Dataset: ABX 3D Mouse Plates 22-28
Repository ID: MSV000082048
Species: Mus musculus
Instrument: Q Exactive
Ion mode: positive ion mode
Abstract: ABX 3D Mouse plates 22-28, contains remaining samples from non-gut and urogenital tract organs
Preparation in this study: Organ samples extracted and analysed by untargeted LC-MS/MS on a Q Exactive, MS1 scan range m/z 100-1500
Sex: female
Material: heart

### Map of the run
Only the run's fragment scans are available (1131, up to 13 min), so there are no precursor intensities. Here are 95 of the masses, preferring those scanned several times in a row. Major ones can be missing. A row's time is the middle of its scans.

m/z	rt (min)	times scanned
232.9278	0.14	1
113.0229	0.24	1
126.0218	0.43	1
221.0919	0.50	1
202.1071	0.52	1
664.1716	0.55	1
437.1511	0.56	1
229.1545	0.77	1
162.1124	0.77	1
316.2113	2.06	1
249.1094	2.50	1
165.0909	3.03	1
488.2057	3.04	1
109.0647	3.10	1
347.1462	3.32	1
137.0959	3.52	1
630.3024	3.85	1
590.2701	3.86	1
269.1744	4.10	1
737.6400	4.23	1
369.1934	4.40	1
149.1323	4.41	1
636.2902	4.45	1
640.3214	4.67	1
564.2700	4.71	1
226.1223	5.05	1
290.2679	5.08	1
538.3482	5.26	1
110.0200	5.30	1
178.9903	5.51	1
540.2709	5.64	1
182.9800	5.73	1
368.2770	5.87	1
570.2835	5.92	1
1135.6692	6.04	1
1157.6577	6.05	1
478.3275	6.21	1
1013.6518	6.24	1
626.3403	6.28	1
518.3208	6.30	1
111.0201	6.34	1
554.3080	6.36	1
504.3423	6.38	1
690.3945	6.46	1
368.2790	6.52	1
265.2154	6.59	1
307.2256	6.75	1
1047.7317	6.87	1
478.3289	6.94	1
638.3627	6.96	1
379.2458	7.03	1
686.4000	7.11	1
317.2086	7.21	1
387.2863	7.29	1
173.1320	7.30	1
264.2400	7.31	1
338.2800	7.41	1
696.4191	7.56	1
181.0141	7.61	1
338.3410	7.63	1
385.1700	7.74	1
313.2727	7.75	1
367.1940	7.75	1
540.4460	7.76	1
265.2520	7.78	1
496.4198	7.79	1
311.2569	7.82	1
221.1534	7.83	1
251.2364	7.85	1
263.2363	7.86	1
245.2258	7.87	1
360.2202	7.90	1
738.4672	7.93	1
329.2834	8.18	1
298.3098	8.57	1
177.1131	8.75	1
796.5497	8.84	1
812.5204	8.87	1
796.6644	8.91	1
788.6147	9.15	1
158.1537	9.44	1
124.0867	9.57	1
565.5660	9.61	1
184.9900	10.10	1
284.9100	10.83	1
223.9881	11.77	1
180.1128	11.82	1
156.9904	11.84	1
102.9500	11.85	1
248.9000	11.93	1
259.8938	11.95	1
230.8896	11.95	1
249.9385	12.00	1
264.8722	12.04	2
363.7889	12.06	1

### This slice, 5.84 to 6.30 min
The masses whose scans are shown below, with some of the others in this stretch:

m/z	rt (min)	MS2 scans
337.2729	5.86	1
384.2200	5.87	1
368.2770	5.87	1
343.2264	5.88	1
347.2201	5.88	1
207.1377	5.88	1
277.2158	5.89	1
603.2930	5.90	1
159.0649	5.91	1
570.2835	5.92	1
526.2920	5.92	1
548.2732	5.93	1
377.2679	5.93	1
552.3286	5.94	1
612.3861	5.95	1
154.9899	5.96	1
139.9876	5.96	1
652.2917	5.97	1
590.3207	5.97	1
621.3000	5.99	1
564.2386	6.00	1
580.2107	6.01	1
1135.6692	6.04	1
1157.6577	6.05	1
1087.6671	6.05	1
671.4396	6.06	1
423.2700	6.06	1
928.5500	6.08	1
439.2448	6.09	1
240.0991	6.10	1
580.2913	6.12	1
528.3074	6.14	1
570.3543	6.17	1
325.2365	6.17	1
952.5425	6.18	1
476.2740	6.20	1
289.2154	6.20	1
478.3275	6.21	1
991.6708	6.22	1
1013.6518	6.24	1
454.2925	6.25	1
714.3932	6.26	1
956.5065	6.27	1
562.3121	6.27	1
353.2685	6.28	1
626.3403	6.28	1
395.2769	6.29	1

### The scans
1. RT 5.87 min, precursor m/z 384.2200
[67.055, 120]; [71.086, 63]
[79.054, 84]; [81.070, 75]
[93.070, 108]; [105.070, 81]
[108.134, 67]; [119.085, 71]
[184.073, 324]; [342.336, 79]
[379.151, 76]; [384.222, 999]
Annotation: Tentative formulas, best first: C20H34NO4S+ 0.68. Top candidate: [M+H]+ of C20H33NO4S. Assuming C20H34NO4S+: assigned product ions: 119.085 C9H11+, 105.070 C8H9+, 93.070 C7H9+, 81.070 C6H9+, 79.054 C6H7+, 71.086 C5H11+, 67.055 C5H7+. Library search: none.

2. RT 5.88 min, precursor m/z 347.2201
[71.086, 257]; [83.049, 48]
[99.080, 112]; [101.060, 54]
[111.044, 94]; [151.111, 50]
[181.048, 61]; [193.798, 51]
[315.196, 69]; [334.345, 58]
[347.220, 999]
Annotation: Best ion formula, uncertain: C21H31O4+. Confidence 0.66.
Peak formulas, by exact mass: 71.086 = C5H11+; 83.049 = C5H7O+; 99.080 = C6H11O+; 101.060 = C5H9O2+; 111.044 = C6H7O2+; 151.111 = C10H15O+; 315.196 = C20H27O3+ loss of CH4O; 347.220 = precursor

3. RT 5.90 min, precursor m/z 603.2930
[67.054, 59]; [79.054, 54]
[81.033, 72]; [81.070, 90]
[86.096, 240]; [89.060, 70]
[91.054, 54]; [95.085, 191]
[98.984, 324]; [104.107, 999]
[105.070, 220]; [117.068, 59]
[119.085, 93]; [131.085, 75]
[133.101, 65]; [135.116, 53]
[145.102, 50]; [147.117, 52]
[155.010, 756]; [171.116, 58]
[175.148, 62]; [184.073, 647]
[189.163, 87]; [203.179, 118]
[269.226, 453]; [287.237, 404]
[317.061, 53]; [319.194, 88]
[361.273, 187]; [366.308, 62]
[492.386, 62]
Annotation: Fragments with one fitting formula: 171.116 C13H15+, 147.117 C11H15+, 135.116 C10H15+, 133.101 C10H13+, 131.085 C10H11+, 119.085 C9H11+, 105.070 C8H9+, 104.107 C5H14NO+, 95.085 C7H11+, 91.054 C7H7+, 89.060 C4H9O2+, 86.096 C5H12N+, 81.070 C6H9+, 81.033 C5H5O+, 79.054 C6H7+, 67.054 C5H7+. Often a marker: 104.107 (choline); isomers are possible. No formula scored well. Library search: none.

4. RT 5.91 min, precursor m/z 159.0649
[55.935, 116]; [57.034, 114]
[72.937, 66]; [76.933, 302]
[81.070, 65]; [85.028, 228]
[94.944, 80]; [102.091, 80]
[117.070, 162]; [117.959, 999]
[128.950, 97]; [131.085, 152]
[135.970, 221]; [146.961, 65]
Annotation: Best ion formula, uncertain: C7H11O4+. This scan alone may not settle the call. Much of the strong signal is not assigned to this ion.

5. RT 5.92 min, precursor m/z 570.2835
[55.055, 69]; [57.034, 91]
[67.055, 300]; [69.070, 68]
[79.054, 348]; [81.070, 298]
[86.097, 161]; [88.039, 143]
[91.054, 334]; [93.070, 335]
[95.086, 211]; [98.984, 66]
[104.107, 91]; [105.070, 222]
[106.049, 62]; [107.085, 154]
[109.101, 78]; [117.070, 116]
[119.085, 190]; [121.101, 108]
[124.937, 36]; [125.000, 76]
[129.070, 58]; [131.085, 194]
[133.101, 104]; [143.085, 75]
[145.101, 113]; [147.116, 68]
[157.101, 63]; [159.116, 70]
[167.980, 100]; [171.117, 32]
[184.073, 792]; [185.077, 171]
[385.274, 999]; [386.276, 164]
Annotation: A weak lead: LPS 22:6, C28H44NO9P, [M+H]+. Confidence 0.58.
Peak formulas, by exact mass: 55.055 = C4H7+; 57.034 = C3H5O+; 67.055 = C5H7+; 69.070 = C5H9+; 79.054 = C6H7+; 81.070 = C6H9+; 86.097 = C5H12N+; 88.039 = C3H6NO2+; 91.054 = C7H7+; 93.070 = C7H9+; 95.086 = C7H11+; 98.984 = H4O4P+; 104.107 = C5H14NO+; 105.070 = C8H9+; 106.049 = C3H8NO3+; 107.085 = C8H11+; 109.101 = C8H13+; 117.070 = C9H9+; 119.085 = C9H11+; 121.101 = C9H13+; 125.000 = C2H6O4P+; 129.070 = C10H9+; 131.085 = C10H11+; 133.101 = C10H13+; 143.085 = C11H11+; 145.101 = C11H13+; 147.116 = C11H15+; 157.101 = C12H13+; 159.116 = C12H15+; 184.073 = C5H15NO4P+; 385.274 = C25H37O3+

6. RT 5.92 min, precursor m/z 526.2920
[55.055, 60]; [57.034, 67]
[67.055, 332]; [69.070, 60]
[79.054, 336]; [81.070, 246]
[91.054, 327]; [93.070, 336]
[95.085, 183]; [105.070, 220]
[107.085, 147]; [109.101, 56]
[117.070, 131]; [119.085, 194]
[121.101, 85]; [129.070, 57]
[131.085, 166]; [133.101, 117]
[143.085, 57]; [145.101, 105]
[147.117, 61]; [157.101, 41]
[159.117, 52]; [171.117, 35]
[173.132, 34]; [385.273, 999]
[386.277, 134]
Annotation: LPE 22:6, C27H44NO7P, [M+H]+; lysophosphatidylethanolamine by its class-specific fragments.
Peak formulas, by exact mass: 55.055 = C4H7+; 57.034 = C3H5O+; 67.055 = C5H7+; 69.070 = C5H9+; 79.054 = C6H7+; 81.070 = C6H9+; 91.054 = C7H7+; 93.070 = C7H9+; 95.085 = C7H11+; 105.070 = C8H9+; 107.085 = C8H11+; 109.101 = C8H13+; 117.070 = C9H9+; 119.085 = C9H11+; 121.101 = C9H13+; 129.070 = C10H9+; 131.085 = C10H11+; 133.101 = C10H13+; 143.085 = C11H11+; 145.101 = C11H13+; 147.117 = C11H15+; 157.101 = C12H13+; 159.117 = C12H15+; 385.273 = C25H37O3+

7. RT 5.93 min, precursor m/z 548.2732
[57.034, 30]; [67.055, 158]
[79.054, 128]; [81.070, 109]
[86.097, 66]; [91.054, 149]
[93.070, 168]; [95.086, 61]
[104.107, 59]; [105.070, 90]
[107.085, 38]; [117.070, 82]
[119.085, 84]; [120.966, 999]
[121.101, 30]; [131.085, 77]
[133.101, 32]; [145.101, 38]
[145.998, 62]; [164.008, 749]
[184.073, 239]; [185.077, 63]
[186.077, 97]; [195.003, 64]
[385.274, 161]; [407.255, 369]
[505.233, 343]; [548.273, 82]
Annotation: Appears at about the same time as scan 6, and the two masses fit one molecule, C27H44NO7P, as [M+H]+ there and [M+Na]+ here. The ion is then C27H44NNaO7P+.
Peak formulas, by exact mass: 67.055 = C5H7+; 79.054 = C6H7+; 81.070 = C6H9+; 86.097 = C5H12N+; 91.054 = C7H7+; 93.070 = C7H9+; 95.086 = C7H11+; 104.107 = C5H14NO+; 105.070 = C8H9+; 117.070 = C9H9+; 119.085 = C9H11+; 131.085 = C10H11+; 145.998 = C2H6NNaO3P+; 164.008 = C2H8NNaO4P+; 195.003 = C3H9NaO6P+; 385.274 = C25H37O3+; 407.255 = C25H36NaO3+; 505.233 = C25H39NaO7P+ loss of C2H5N; 548.273 = precursor

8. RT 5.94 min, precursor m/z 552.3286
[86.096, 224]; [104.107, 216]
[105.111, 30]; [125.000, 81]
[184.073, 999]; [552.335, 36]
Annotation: A weak lead: LPC 18:2;O2, C26H50NO9P, [M+H]+. Confidence 0.90.
Peak formulas, by exact mass: 86.096 = C5H12N+; 104.107 = C5H14NO+; 125.000 = C2H6O4P+; 184.073 = C5H15NO4P+; 552.335 = precursor

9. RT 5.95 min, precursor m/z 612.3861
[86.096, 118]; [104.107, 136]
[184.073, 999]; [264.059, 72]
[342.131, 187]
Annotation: Fragments with one fitting formula: 104.107 C5H14NO+, 86.096 C5H12N+. No formula scored well. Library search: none.

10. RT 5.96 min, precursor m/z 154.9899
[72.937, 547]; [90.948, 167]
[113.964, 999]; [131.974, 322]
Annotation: Likely inorganic or metal-containing ion. Confidence 0.80.

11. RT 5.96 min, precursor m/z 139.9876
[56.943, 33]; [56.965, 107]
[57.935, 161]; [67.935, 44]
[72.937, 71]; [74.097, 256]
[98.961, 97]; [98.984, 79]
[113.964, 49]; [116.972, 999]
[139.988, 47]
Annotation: Likely inorganic or metal-containing ion. Confidence 0.80.

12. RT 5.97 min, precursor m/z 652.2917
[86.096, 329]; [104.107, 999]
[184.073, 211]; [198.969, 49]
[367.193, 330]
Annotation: Fragments with one fitting formula: 104.107 C5H14NO+, 86.096 C5H12N+. Often a marker: 104.107 (choline); isomers are possible. No formula scored well. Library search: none.

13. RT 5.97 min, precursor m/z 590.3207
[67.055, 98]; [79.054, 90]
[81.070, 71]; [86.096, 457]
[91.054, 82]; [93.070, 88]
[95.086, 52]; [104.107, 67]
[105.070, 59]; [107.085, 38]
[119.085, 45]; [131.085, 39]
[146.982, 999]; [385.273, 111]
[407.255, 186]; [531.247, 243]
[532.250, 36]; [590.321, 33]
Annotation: A weak lead: LPC 22:6, C30H50NO7P, [M+Na]+. Confidence 0.60.
Peak formulas, by exact mass: 67.055 = C5H7+; 79.054 = C6H7+; 81.070 = C6H9+; 86.096 = C5H12N+; 91.054 = C7H7+; 93.070 = C7H9+; 95.086 = C7H11+; 104.107 = C5H14NO+; 105.070 = C8H9+; 119.085 = C9H11+; 146.982 = C2H5NaO4P+; 385.273 = C25H37O3+; 531.247 = C27H41NaO7P+ loss of C3H9N; 590.321 = precursor

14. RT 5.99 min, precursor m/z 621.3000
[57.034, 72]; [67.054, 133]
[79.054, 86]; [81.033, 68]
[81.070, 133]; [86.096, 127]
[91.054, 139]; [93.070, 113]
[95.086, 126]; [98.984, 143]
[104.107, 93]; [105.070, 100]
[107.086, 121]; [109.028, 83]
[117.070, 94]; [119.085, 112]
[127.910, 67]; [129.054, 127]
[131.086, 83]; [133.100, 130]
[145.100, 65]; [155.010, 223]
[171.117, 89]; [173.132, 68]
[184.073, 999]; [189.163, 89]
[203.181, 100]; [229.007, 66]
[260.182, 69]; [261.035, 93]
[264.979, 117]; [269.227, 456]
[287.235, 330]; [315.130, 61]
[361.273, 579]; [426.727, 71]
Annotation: Fragments with one fitting formula: 173.132 C13H17+, 171.117 C13H15+, 145.100 C11H13+, 133.100 C10H13+, 131.086 C10H11+, 129.054 C6H9O3+, 119.085 C9H11+, 117.070 C9H9+, 109.028 C6H5O2+, 107.086 C8H11+, 105.070 C8H9+, 104.107 C5H14NO+, 95.086 C7H11+, 93.070 C7H9+, 91.054 C7H7+, 86.096 C5H12N+, 81.070 C6H9+, 81.033 C5H5O+, 79.054 C6H7+, 67.054 C5H7+, 57.034 C3H5O+. No formula scored well. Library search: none.

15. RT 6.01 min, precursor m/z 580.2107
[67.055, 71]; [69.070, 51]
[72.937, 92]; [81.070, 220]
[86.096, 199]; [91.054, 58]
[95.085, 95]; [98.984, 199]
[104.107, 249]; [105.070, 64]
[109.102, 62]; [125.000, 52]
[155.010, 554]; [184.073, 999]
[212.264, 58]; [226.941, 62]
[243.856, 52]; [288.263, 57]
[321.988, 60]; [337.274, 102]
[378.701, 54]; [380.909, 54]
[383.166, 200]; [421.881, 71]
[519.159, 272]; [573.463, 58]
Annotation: Fragments with one fitting formula: 105.070 C8H9+, 104.107 C5H14NO+, 95.085 C7H11+, 91.054 C7H7+, 86.096 C5H12N+, 81.070 C6H9+, 69.070 C5H9+, 67.055 C5H7+. Often a marker: 104.107 (choline); isomers are possible. No formula scored well. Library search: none.

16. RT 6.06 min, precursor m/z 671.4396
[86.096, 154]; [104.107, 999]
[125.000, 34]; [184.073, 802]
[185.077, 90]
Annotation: Fragments with one fitting formula: 104.107 C5H14NO+, 86.096 C5H12N+. Often a marker: 104.107 (choline); isomers are possible. No formula scored well. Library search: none.

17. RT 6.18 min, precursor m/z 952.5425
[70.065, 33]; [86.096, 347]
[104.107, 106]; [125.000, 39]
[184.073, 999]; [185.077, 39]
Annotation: Fragments with one fitting formula: 104.107 C5H14NO+, 86.096 C5H12N+. No formula scored well. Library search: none.

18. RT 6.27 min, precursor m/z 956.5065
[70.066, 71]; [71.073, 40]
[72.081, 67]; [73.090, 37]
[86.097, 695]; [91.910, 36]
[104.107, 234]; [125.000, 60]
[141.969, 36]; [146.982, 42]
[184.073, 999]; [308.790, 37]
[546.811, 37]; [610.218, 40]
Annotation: Fragments with one fitting formula: 104.107 C5H14NO+, 86.097 C5H12N+, 72.081 C4H10N+, 70.066 C4H8N+. Often a marker: 104.107 (choline); isomers are possible. No formula scored well. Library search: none.

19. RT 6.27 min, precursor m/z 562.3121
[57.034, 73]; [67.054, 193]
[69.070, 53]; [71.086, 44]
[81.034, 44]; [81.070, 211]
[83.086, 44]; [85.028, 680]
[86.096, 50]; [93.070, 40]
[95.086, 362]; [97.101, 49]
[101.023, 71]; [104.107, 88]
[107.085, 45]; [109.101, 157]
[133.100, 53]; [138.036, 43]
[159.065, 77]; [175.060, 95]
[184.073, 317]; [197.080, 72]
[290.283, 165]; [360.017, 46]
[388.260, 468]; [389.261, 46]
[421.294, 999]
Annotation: Losses from the precursor: C2H8NO4P to 421.294. Fragments with one fitting formula: 133.100 C10H13+, 109.101 C8H13+, 104.107 C5H14NO+, 101.023 C4H5O3+, 95.086 C7H11+, 86.096 C5H12N+, 85.028 C4H5O2+, 81.070 C6H9+, 69.070 C5H9+, 67.054 C5H7+, 57.034 C3H5O+. Tentative formulas, best first: C27H49NO9P+ 0.42; C29H44N3O8+ 0.09. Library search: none.

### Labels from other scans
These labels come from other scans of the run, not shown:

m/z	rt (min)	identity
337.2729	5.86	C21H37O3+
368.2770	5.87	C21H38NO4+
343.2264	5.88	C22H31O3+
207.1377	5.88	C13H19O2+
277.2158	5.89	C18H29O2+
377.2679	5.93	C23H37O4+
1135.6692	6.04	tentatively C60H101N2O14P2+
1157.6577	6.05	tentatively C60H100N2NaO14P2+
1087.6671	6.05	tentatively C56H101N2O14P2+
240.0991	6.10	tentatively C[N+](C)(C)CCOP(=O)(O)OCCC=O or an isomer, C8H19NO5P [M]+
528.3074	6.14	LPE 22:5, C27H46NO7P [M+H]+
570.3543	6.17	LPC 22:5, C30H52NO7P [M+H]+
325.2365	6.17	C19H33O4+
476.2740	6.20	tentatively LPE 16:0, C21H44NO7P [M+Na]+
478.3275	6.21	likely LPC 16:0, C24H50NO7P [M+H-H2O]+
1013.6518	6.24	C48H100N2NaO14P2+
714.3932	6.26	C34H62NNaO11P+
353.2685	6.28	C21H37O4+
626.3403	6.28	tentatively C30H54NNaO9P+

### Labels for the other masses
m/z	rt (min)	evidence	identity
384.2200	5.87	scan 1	unassigned
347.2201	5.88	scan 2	tentatively C21H31O4+
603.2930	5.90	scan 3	unassigned
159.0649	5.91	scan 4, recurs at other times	tentatively C7H11O4+ (the spectrum may be mixed) (perhaps background, or a peak's tail)
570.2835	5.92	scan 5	tentatively LPS 22:6, C28H44NO9P [M+H]+
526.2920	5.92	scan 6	LPE 22:6, C27H44NO7P [M+H]+
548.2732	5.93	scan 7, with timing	probably [M+Na]+ of the molecule that gives 526.2920 (LPE 22:6)
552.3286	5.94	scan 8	tentatively LPC 18:2;O2, C26H50NO9P [M+H]+
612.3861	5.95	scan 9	unassigned
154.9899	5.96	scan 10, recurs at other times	probably an inorganic or metal-containing ion (perhaps background, or a peak's tail)
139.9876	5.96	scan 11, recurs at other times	probably an inorganic or metal-containing ion (perhaps background, or a peak's tail)
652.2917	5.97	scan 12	unassigned
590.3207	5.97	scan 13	tentatively LPC 22:6, C30H50NO7P [M+Na]+
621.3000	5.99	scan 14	unassigned
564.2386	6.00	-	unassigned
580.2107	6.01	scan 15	unassigned
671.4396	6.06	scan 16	unassigned
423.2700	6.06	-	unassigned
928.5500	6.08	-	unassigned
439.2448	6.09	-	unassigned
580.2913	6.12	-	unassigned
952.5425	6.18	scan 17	unassigned
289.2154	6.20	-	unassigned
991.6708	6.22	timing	probably [2M+H]+ of the molecule that gives 478.3275 (likely LPC 16:0)
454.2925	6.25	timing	probably [M+H]+ of the molecule that gives 476.2740 (tentatively LPE 16:0)
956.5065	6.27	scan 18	unassigned
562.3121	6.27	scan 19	unassigned
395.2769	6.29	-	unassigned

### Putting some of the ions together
- At 5.92 min, 2 masses probably come from one molecule, LPE 22:6 (C27H44NO7P): 526.2920 [M+H]+ and 548.2732 [M+Na]+.
- At 6.20 min, 2 masses probably come from one molecule, tentatively LPE 16:0 (C21H44NO7P): 476.2740 [M+Na]+ and 454.2925 [M+H]+.
- At 6.21 min, 2 masses probably come from one molecule, likely LPC 16:0 (C24H50NO7P): 478.3275 [M+H-H2O]+ and 991.6708 [2M+H]+.